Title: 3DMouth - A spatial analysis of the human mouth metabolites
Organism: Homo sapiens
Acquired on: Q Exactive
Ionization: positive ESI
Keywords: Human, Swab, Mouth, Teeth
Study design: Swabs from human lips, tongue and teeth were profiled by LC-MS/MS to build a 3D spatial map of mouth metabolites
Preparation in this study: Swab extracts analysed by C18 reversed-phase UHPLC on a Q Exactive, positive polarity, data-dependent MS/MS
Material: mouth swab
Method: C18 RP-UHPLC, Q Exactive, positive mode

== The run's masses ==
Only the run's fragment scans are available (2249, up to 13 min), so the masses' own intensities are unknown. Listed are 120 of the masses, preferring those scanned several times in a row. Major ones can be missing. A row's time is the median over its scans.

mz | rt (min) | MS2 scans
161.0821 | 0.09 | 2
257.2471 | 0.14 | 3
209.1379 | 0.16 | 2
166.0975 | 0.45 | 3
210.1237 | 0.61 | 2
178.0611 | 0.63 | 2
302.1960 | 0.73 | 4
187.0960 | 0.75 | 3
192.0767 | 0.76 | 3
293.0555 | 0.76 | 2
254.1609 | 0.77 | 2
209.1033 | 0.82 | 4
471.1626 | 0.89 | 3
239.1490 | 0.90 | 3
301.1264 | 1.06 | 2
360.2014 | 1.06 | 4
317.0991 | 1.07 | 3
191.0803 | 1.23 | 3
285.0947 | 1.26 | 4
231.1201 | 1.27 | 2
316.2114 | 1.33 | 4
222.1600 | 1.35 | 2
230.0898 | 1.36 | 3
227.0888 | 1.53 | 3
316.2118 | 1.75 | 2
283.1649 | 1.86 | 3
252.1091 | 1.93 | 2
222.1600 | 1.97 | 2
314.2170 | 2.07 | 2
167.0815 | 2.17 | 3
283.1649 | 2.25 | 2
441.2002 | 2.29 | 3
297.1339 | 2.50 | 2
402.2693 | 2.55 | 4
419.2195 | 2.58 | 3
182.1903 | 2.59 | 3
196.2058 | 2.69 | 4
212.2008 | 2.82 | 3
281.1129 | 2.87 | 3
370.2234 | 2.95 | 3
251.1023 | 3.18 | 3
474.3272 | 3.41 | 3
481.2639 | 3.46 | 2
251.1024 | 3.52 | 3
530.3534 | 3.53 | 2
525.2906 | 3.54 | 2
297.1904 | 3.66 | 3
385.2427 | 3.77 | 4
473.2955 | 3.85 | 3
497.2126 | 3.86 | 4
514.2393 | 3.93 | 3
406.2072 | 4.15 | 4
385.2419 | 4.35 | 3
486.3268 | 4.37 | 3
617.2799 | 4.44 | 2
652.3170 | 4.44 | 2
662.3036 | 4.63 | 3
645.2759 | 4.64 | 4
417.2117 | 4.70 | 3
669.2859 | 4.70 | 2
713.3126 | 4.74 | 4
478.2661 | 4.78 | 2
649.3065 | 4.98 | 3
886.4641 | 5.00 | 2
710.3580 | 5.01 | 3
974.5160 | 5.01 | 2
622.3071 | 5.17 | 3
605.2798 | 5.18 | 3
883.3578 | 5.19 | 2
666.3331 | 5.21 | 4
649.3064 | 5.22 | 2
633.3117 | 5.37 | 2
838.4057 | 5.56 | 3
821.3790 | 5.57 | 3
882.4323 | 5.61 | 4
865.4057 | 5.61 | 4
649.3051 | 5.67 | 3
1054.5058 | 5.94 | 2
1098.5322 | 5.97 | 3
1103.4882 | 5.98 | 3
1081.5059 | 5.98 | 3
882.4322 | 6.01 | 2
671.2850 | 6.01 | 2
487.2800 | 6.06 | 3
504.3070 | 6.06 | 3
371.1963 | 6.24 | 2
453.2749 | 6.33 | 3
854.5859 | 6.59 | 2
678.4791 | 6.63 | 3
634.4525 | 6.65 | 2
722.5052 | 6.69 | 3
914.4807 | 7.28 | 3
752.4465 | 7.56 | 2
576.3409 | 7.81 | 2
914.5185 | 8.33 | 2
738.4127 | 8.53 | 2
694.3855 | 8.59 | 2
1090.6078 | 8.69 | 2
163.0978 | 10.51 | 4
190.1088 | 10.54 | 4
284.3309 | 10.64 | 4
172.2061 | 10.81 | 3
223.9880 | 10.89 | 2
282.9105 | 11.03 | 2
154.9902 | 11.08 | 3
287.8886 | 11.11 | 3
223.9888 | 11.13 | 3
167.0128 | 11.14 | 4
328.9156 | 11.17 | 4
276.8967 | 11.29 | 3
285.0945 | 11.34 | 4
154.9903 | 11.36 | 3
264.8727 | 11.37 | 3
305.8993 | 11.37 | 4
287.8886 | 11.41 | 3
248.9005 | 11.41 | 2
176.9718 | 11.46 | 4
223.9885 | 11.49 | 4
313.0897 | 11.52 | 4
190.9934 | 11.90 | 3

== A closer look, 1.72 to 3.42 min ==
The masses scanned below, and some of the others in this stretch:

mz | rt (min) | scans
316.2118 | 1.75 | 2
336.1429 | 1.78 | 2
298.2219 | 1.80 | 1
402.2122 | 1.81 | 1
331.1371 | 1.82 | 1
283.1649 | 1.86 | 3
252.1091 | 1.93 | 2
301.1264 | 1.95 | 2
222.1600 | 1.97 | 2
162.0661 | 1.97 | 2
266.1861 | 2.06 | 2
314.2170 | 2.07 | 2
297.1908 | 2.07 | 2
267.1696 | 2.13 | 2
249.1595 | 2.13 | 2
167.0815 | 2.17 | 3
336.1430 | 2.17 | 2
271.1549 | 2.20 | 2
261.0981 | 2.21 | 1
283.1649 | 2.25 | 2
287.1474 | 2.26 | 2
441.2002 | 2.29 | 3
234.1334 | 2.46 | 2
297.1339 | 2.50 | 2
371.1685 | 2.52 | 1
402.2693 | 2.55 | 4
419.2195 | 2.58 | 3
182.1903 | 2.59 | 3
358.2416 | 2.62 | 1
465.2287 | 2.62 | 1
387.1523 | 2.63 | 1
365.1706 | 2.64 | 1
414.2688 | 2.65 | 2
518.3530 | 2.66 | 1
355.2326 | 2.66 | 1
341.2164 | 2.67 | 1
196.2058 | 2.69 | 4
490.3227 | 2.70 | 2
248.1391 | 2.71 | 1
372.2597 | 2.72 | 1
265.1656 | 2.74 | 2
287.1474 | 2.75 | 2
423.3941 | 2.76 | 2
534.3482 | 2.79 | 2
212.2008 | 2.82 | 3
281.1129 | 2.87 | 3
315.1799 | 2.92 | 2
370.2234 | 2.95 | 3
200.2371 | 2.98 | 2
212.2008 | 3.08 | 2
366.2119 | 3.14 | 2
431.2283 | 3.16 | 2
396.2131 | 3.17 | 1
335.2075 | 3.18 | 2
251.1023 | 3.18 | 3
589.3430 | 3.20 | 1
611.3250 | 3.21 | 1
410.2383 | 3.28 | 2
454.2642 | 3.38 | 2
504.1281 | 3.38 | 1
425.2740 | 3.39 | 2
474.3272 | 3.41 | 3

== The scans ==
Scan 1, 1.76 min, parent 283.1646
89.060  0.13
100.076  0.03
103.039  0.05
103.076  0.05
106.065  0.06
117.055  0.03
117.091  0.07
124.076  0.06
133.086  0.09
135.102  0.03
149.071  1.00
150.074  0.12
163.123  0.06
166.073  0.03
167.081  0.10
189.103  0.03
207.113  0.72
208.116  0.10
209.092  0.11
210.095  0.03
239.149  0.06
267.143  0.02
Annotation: Tentative composition C14H23N2O4+.
Assigned peaks: 209.092 = C10H13N2O3+ loss of C4H10O; 207.113 = C11H15N2O2+ loss of C3H8O2; 167.081 = C8H11N2O2+ loss of C6H12O2; 163.123 = C10H15N2+ loss of C4H8O4; 149.071 = C8H9N2O+ loss of C6H14O3; 124.076 = C7H10NO+ loss of C7H13NO3; 117.091 = C6H13O2+ loss of C8H10N2O2; 106.065 = C7H8N+ loss of C7H15NO4; 103.076 = C5H11O2+ loss of C9H12N2O2; 103.039 = C4H7O3+ loss of C10H16N2O

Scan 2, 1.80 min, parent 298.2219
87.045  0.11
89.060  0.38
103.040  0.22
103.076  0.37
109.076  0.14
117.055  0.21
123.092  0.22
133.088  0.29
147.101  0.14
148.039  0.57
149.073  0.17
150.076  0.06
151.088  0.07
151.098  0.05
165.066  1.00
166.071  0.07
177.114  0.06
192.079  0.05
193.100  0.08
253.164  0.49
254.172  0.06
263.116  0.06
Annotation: Tentative composition C13H32NO6+. This scan alone may not settle the call.
Assigned peaks: 253.164 = C11H25O6+ loss of C2H7N; 147.101 = C7H15O3+; 117.055 = C5H9O3+; 103.076 = C5H11O2+; 103.040 = C4H7O3+; 89.060 = C4H9O2+; 87.045 = C4H7O2+

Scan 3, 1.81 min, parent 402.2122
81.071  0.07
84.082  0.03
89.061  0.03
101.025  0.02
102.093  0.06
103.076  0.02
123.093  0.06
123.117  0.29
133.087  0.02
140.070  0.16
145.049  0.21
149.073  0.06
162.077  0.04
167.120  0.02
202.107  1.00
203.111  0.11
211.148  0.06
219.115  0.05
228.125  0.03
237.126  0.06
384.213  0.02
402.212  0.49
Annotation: Likely formula C19H31NO8 ([M+H]+, ion C19H32NO8+). Class: Carboxylic acids and derivatives. This scan alone may not settle the call.
Assigned peaks: 402.212 = C19H32NO8+ precursor; 237.126 = C17H17O+; 211.148 = C16H19+; 202.107 = C9H16NO4+; 162.077 = C6H12NO4+; 145.049 = C6H9O4+; 140.070 = C7H10NO2+; 123.117 = C9H15+; 102.093 = C5H12NO+; 81.071 = C6H9+
Chance of each structure for C19H31NO8 [M+H]+: CC1(C)CC(OC(=O)CCC(=O)O)CC(C)(C)N1CCOC(=O)CCC(=O)O (in silico) (0.20); none of these (0.80)

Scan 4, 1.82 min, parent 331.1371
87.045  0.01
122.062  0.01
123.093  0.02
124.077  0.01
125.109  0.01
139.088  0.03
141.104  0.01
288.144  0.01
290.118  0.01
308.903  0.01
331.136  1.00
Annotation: Ion formula C13H24NaO8+; adduct and structure open. Another ion of the same compound would help confirm this.

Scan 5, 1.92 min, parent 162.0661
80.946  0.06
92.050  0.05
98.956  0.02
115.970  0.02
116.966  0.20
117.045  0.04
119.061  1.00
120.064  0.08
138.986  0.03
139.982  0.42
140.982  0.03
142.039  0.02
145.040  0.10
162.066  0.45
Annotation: Likely formula C8H7N3O ([M+H]+, ion C8H8N3O+).
Assigned peaks: 162.066 = C8H8N3O+ precursor; 145.040 = C8H5N2O+ loss of NH3; 119.061 = C7H7N2+ loss of HNCO; 92.050 = C6H6N+ loss of C2H2N2O

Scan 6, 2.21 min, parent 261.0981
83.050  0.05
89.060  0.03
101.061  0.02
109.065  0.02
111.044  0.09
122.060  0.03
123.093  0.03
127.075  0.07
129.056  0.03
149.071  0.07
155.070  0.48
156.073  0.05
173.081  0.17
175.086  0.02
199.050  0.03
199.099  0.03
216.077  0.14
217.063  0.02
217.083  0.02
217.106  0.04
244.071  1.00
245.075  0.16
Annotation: Likely formula C12H12N4O3 ([M+H]+, ion C12H13N4O3+).
Assigned peaks: 244.071 = C12H10N3O3+ loss of NH3; 216.077 = C11H10N3O2+ loss of CH3NO; 173.081 = C9H9N4+ loss of C3H4O3; 149.071 = C8H9N2O+ loss of C4H4N2O2; 111.044 = C6H7O2+ loss of C6H6N4O; 83.050 = C5H7O+ loss of C7H6N4O2

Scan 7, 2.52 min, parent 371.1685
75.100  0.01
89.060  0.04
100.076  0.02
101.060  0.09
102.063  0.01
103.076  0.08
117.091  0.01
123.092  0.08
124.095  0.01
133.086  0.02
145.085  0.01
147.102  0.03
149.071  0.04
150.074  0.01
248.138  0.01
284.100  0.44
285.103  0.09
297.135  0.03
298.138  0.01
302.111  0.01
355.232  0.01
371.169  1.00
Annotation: Likely formula C16H28O8 ([M+Na]+, ion C16H28NaO8+). Another ion of the same compound would help confirm this.
Assigned peaks: 371.169 = C16H28NaO8+ precursor; 297.135 = C15H21O6+; 147.102 = C7H15O3+; 103.076 = C5H11O2+; 101.060 = C5H9O2+; 89.060 = C4H9O2+

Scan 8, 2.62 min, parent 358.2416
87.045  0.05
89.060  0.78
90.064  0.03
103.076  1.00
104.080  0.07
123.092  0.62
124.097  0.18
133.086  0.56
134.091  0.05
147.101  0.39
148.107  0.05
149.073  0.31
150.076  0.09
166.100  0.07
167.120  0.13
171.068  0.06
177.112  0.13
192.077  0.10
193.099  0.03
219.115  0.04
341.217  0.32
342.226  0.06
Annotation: Tentatively COCCOCCOCCOCCOCCOCCOCCO or a related isomer (C15H32O8, [M+NH4]+).
Assigned peaks: 341.217 = C15H33O8+ loss of NH3; 177.112 = C8H17O4+; 147.101 = C7H15O3+; 103.076 = C5H11O2+; 89.060 = C4H9O2+; 87.045 = C4H7O2+
Chance of each structure for C15H32O8 [M+NH4]+: COCCOCCOCCOCCOCCOCCOCCO (0.31); none of these (0.69)

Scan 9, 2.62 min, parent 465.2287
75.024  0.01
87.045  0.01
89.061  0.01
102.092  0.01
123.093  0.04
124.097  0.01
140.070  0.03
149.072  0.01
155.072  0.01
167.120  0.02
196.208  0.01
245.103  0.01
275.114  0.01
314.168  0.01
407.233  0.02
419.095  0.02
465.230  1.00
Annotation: Ion formula C19H38NaO11+; adduct and structure open. Another ion of the same compound would help confirm this.

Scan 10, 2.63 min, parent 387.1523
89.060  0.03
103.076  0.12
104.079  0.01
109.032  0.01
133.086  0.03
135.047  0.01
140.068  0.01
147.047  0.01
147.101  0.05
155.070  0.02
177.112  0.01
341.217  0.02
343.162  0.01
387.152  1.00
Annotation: Tentative composition C18H24N2NaO6+. Another ion of the same compound would help confirm this.
Assigned peaks: 387.152 = C18H24N2NaO6+ precursor; 343.162 = C17H24N2NaO4+ loss of CO2; 177.112 = C8H17O4+; 147.101 = C7H15O3+; 140.068 = C5H11NNaO2+; 103.076 = C5H11O2+; 89.060 = C4H9O2+

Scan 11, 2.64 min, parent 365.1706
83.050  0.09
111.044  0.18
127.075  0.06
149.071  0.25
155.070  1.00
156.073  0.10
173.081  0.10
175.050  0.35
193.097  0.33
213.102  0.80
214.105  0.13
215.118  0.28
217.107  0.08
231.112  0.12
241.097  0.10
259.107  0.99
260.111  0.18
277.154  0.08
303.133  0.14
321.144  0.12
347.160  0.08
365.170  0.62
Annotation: Likely formula C18H24N2O6 ([M+H]+, ion C18H25N2O6+).
Assigned peaks: 365.170 = C18H25N2O6+ precursor; 347.160 = C18H23N2O5+ loss of H2O; 321.144 = C16H21N2O5+ loss of C2H4O; 303.133 = C16H19N2O4+ loss of C2H6O2; 277.154 = C15H21N2O3+ loss of C3H4O3; 259.107 = C14H15N2O3+ loss of C4H10O3; 231.112 = C13H15N2O2+ loss of C5H10O4; 217.107 = C10H17O5+ loss of C8H8N2O; 215.118 = C13H15N2O+ loss of C5H10O5; 213.102 = C13H13N2O+ loss of C5H12O5; 193.097 = C10H13N2O2+ loss of C8H12O4; 175.050 = C9H7N2O2+ loss of C9H18O4; 173.081 = C8H13O4+ loss of C10H12N2O2; 149.071 = C8H9N2O+; 127.075 = C7H11O2+; 111.044 = C6H7O2+; 83.050 = C5H7O+

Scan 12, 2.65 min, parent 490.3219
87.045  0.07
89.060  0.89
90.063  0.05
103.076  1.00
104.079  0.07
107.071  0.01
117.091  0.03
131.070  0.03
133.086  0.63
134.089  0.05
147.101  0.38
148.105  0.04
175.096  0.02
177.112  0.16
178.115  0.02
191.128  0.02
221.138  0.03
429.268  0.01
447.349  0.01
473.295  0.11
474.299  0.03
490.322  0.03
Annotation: Likely COCCOCCOCCOCCOCCOCCOCCOCCOCCOCCO (C21H44O11, [M+NH4]+). Class: Organooxygen compounds.
Assigned peaks: 490.322 = C21H48NO11+ precursor; 473.295 = C21H45O11+ loss of NH3; 177.112 = C8H17O4+; 147.101 = C7H15O3+ from *CCOCCOCCOC; 103.076 = C5H11O2+ from *CCOCCOC; 89.060 = C4H9O2+; 87.045 = C4H7O2+
Chance of each structure for C21H44O11 [M+NH4]+: COCCOCCOCCOCCOCCOCCOCCOCCOCCOCCO (0.75); none of these (0.25)

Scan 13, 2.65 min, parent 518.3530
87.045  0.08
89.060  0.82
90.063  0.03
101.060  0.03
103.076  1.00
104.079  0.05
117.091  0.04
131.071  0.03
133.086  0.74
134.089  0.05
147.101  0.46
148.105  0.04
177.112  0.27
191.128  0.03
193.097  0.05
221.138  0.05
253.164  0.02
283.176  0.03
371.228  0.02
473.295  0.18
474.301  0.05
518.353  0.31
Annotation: Neutral losses: C2H7N to 473.295. Fragments with one fitting formula: 89.060 C4H9O2+, 87.045 C4H7O2+. Often a marker: 89.060 (polyethylene glycol unit); isomers are possible.

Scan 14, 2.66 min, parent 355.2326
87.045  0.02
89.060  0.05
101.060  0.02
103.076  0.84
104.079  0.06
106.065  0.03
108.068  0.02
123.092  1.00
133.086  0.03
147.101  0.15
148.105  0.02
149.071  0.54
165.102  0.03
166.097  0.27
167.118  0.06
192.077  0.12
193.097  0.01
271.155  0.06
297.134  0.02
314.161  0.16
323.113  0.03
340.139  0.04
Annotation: Ion formula C16H35O8+; adduct and structure open. Some main peaks are unassigned, so the spectrum may be mixed.

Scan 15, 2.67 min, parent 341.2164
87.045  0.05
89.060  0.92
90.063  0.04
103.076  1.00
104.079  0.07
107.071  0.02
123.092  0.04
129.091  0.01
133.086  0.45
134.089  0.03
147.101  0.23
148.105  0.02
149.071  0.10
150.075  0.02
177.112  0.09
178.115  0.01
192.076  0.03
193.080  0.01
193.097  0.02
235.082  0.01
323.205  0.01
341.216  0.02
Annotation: Tentatively COCCOCCOCCOCCOCCOCCOCCO or a related isomer (C15H32O8, [M+H]+). Class: Organooxygen compounds.
Assigned peaks: 341.216 = C15H33O8+ precursor; 177.112 = C8H17O4+ loss of C7H16O4; 147.101 = C7H15O3+ loss of C8H18O5; 103.076 = C5H11O2+; 89.060 = C4H9O2+; 87.045 = C4H7O2+
Chance of each structure for C15H32O8 [M+H]+: COCCOCCOCCOCCOCCOCCOCCO (0.41); none of these (0.59)

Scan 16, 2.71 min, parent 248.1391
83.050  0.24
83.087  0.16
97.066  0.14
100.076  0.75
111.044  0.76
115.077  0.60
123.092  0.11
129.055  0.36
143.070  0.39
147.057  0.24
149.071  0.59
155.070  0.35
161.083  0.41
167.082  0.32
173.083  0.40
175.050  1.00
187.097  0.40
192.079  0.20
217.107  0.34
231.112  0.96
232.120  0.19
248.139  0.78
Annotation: Tentative composition C13H18N3O2+.
Assigned peaks: 248.139 = C13H18N3O2+ precursor; 231.112 = C13H15N2O2+ loss of NH3; 175.050 = C9H7N2O2+ loss of C4H11N; 167.082 = C8H11N2O2+ loss of C5H7N; 149.071 = C8H9N2O+ loss of C5H9NO; 123.092 = C7H11N2+ loss of C6H7NO2; 115.077 = C6H11O2+ loss of C7H7N3; 111.044 = C6H7O2+ loss of C7H11N3; 100.076 = C5H10NO+ loss of C8H8N2O; 97.066 = C6H9O+ loss of C7H9N3O; 83.087 = C6H11+ loss of C7H7N3O2; 83.050 = C5H7O+ loss of C8H11N3O

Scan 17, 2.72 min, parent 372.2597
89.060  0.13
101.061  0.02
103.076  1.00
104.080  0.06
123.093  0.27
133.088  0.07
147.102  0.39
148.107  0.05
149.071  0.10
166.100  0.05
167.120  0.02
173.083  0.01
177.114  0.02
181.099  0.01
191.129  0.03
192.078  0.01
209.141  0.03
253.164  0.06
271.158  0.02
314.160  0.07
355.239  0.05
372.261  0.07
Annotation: Likely COCCOCCOCCOCCOCCOCCOCCOC (C16H34O8, [M+NH4]+). Class: Organooxygen compounds.
Assigned peaks: 372.261 = C16H38NO8+ precursor; 253.164 = C11H25O6+ from *OCCOCCOCCOCCOCCOC; 147.102 = C7H15O3+ from *CCOCCOCCOC; 103.076 = C5H11O2+ from *CCOCCOC; 89.060 = C4H9O2+ from *COCCOC
Chance of each structure for C16H34O8 [M+NH4]+: COCCOCCOCCOCCOCCOCCOCCOC (0.78); none of these (0.22)

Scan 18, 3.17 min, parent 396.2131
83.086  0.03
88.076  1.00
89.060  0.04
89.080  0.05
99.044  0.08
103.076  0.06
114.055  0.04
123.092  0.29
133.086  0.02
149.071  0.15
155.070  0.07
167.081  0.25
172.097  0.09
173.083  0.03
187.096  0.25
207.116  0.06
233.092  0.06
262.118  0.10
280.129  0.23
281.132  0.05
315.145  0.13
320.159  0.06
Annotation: Tentative composition C19H30N3O6+.
Assigned peaks: 320.159 = C16H22N3O4+ loss of C3H8O2; 280.129 = C13H18N3O4+ loss of C6H12O2; 262.118 = C13H16N3O3+ loss of C6H14O3; 233.092 = C12H13N2O3+ loss of C7H17NO3; 207.116 = C16H15+; 187.096 = C9H15O4+; 172.097 = C8H14NO3+; 167.081 = C8H11N2O2+; 149.071 = C8H9N2O+; 123.092 = C7H11N2+; 103.076 = C5H11O2+; 99.044 = C5H7O2+; 88.076 = C4H10NO+

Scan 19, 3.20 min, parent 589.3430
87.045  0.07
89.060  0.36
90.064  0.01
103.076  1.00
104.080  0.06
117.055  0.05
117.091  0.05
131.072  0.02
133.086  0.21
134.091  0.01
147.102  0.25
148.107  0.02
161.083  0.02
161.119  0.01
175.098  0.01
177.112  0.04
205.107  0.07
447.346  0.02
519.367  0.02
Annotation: Ion formula C26H53O14+; adduct and structure open. Class: Carboxylic acids and derivatives.
Assigned peaks: 205.107 = C9H17O5+; 147.102 = C7H15O3+; 117.091 = C6H13O2+; 117.055 = C5H9O3+; 103.076 = C5H11O2+; 89.060 = C4H9O2+; 87.045 = C4H7O2+

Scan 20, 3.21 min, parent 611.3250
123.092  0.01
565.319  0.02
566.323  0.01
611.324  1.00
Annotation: Likely formula C26H52O14 ([M+Na]+, ion C26H52NaO14+). Class: Carboxylic acids and derivatives. Another ion of the same compound would help confirm this.
Assigned peaks: 611.324 = C26H52NaO14+ precursor; 565.319 = C25H50NaO12+ loss of CH2O2

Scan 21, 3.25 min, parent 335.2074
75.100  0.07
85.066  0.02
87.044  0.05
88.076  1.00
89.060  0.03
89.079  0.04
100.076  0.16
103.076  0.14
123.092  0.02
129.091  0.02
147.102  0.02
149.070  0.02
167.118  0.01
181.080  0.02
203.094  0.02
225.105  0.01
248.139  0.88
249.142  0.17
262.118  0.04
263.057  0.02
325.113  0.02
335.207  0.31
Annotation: Likely formula C17H26N4O3 ([M+H]+, ion C17H27N4O3+). Class: Benzene and substituted derivatives.
Assigned peaks: 335.207 = C17H27N4O3+ precursor; 262.118 = C13H16N3O3+ loss of C4H11N; 248.139 = C13H18N3O2+ loss of C4H9NO; 103.076 = C5H11O2+; 100.076 = C5H10NO+; 88.076 = C4H10NO+; 87.044 = C4H7O2+

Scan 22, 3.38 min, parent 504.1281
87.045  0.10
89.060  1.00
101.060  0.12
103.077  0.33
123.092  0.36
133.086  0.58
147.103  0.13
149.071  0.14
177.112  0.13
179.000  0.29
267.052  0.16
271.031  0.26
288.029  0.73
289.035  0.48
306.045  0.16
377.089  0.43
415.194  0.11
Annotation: Ranked ion formulas (unconfirmed): C19H26N3O11S+, score 0.11. Fragments with one fitting formula: 123.092 C7H11N2+, 103.077 C5H11O2+, 89.060 C4H9O2+, 87.045 C4H7O2+. Often a marker: 89.060 (polyethylene glycol unit); isomers are possible.

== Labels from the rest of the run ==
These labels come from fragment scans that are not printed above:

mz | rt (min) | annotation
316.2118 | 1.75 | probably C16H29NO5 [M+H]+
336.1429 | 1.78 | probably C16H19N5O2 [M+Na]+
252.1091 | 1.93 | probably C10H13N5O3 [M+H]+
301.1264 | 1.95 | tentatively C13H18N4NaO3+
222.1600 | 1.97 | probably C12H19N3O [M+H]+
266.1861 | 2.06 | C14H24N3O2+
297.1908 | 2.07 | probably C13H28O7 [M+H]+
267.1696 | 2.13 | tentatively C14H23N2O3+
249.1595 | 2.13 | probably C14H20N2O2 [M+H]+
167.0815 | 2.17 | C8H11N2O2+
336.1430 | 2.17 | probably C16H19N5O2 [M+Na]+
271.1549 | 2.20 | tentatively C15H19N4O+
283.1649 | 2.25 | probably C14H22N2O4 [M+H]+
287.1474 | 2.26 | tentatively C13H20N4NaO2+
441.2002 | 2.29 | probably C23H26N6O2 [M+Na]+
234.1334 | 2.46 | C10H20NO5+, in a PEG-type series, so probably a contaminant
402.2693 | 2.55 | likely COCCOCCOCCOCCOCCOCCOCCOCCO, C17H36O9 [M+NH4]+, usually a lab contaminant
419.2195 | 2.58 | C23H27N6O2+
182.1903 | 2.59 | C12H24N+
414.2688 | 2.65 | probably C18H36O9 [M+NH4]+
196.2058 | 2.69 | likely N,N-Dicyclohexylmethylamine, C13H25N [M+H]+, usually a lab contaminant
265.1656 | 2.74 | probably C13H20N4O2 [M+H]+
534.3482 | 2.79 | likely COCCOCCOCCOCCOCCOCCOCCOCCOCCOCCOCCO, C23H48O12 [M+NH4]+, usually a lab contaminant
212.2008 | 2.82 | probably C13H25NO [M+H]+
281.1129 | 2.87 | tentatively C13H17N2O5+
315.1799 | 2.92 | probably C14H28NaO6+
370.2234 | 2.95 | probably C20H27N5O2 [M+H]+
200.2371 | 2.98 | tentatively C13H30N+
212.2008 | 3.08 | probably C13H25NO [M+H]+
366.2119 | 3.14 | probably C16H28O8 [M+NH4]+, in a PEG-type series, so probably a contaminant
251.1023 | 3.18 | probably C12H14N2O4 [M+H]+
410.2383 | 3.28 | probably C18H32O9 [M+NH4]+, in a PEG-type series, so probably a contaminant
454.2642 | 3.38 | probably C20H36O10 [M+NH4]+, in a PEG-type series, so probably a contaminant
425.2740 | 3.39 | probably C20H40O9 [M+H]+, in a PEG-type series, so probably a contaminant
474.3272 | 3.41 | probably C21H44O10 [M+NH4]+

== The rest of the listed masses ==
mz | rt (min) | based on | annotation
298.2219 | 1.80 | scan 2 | tentatively C13H32NO6+, in a PEG-type series, so probably a contaminant
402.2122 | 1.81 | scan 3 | probably C19H31NO8 [M+H]+
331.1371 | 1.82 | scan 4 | probably C13H24NaO8+
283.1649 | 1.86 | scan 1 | tentatively C14H23N2O4+
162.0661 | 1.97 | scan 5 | probably C8H7N3O [M+H]+
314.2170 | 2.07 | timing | probably [M+NH4]+ of the molecule that gives 297.1908 (C13H28O7)
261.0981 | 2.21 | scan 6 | probably C12H12N4O3 [M+H]+
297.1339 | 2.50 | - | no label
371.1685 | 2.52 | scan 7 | probably C16H28O8 [M+Na]+
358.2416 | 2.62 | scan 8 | tentatively COCCOCCOCCOCCOCCOCCOCCO or an isomer, C15H32O8 [M+NH4]+, usually a lab contaminant
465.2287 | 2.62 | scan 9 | probably C19H38NaO11+
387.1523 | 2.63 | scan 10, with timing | probably [M+Na]+ of the molecule that gives 365.1706 (C18H24N2O6)
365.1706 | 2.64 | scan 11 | probably C18H24N2O6 [M+H]+
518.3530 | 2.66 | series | probably an ethoxylated polymer, in a series with steps of C2H4O
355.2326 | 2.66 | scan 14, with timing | probably [M+H]+ of the molecule that gives 372.2597 (likely COCCOCCOCCOCCOCCOCCOCCOC), usually a lab contaminant
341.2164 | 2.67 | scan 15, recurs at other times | tentatively COCCOCCOCCOCCOCCOCCOCCO or an isomer, C15H32O8 [M+H]+, usually a lab contaminant (perhaps background, or a peak's tail)
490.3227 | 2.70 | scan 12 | likely COCCOCCOCCOCCOCCOCCOCCOCCOCCOCCO, C21H44O11 [M+NH4]+, usually a lab contaminant
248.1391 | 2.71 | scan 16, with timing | probably [M+H-NH3]+ of the molecule that gives 265.1656 (C13H20N4O2)
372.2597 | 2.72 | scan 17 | likely COCCOCCOCCOCCOCCOCCOCCOC, C16H34O8 [M+NH4]+, usually a lab contaminant
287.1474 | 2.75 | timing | probably [M+Na]+ of the molecule that gives 265.1656 (C13H20N4O2)
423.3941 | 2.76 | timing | probably [2M+H]+ of the molecule that gives 212.2008 (C13H25NO)
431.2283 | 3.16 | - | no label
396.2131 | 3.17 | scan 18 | tentatively C19H30N3O6+
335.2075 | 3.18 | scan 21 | probably C17H26N4O3 [M+H]+
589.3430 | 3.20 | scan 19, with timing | probably [M+H]+ of the molecule that gives 611.3250 (C26H52O14)
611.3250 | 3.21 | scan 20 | probably C26H52O14 [M+Na]+
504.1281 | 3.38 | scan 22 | no label

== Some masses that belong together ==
- At 2.07 min, 2 masses probably come from one molecule, C13H28O7: 297.1908 [M+H]+ and 314.2170 [M+NH4]+.
- At 2.64 min, 2 masses probably come from one molecule, C18H24N2O6: 365.1706 [M+H]+ and 387.1523 [M+Na]+.
- At 2.72 min, 2 masses probably come from one molecule, likely COCCOCCOCCOCCOCCOCCOCCOC (C16H34O8), usually a lab contaminant: 372.2597 [M+NH4]+ and 355.2326 [M+H]+.
- At 2.74 min, 3 masses probably come from one molecule, C13H20N4O2: 265.1656 [M+H]+, 287.1474 [M+Na]+ and 248.1391 [M+H-NH3]+.
- At 2.82 min, 2 masses probably come from one molecule, C13H25NO: 212.2008 [M+H]+ and 423.3941 [2M+H]+.
- At 3.21 min, 2 masses probably come from one molecule, C26H52O14: 611.3250 [M+Na]+ and 589.3430 [M+H]+.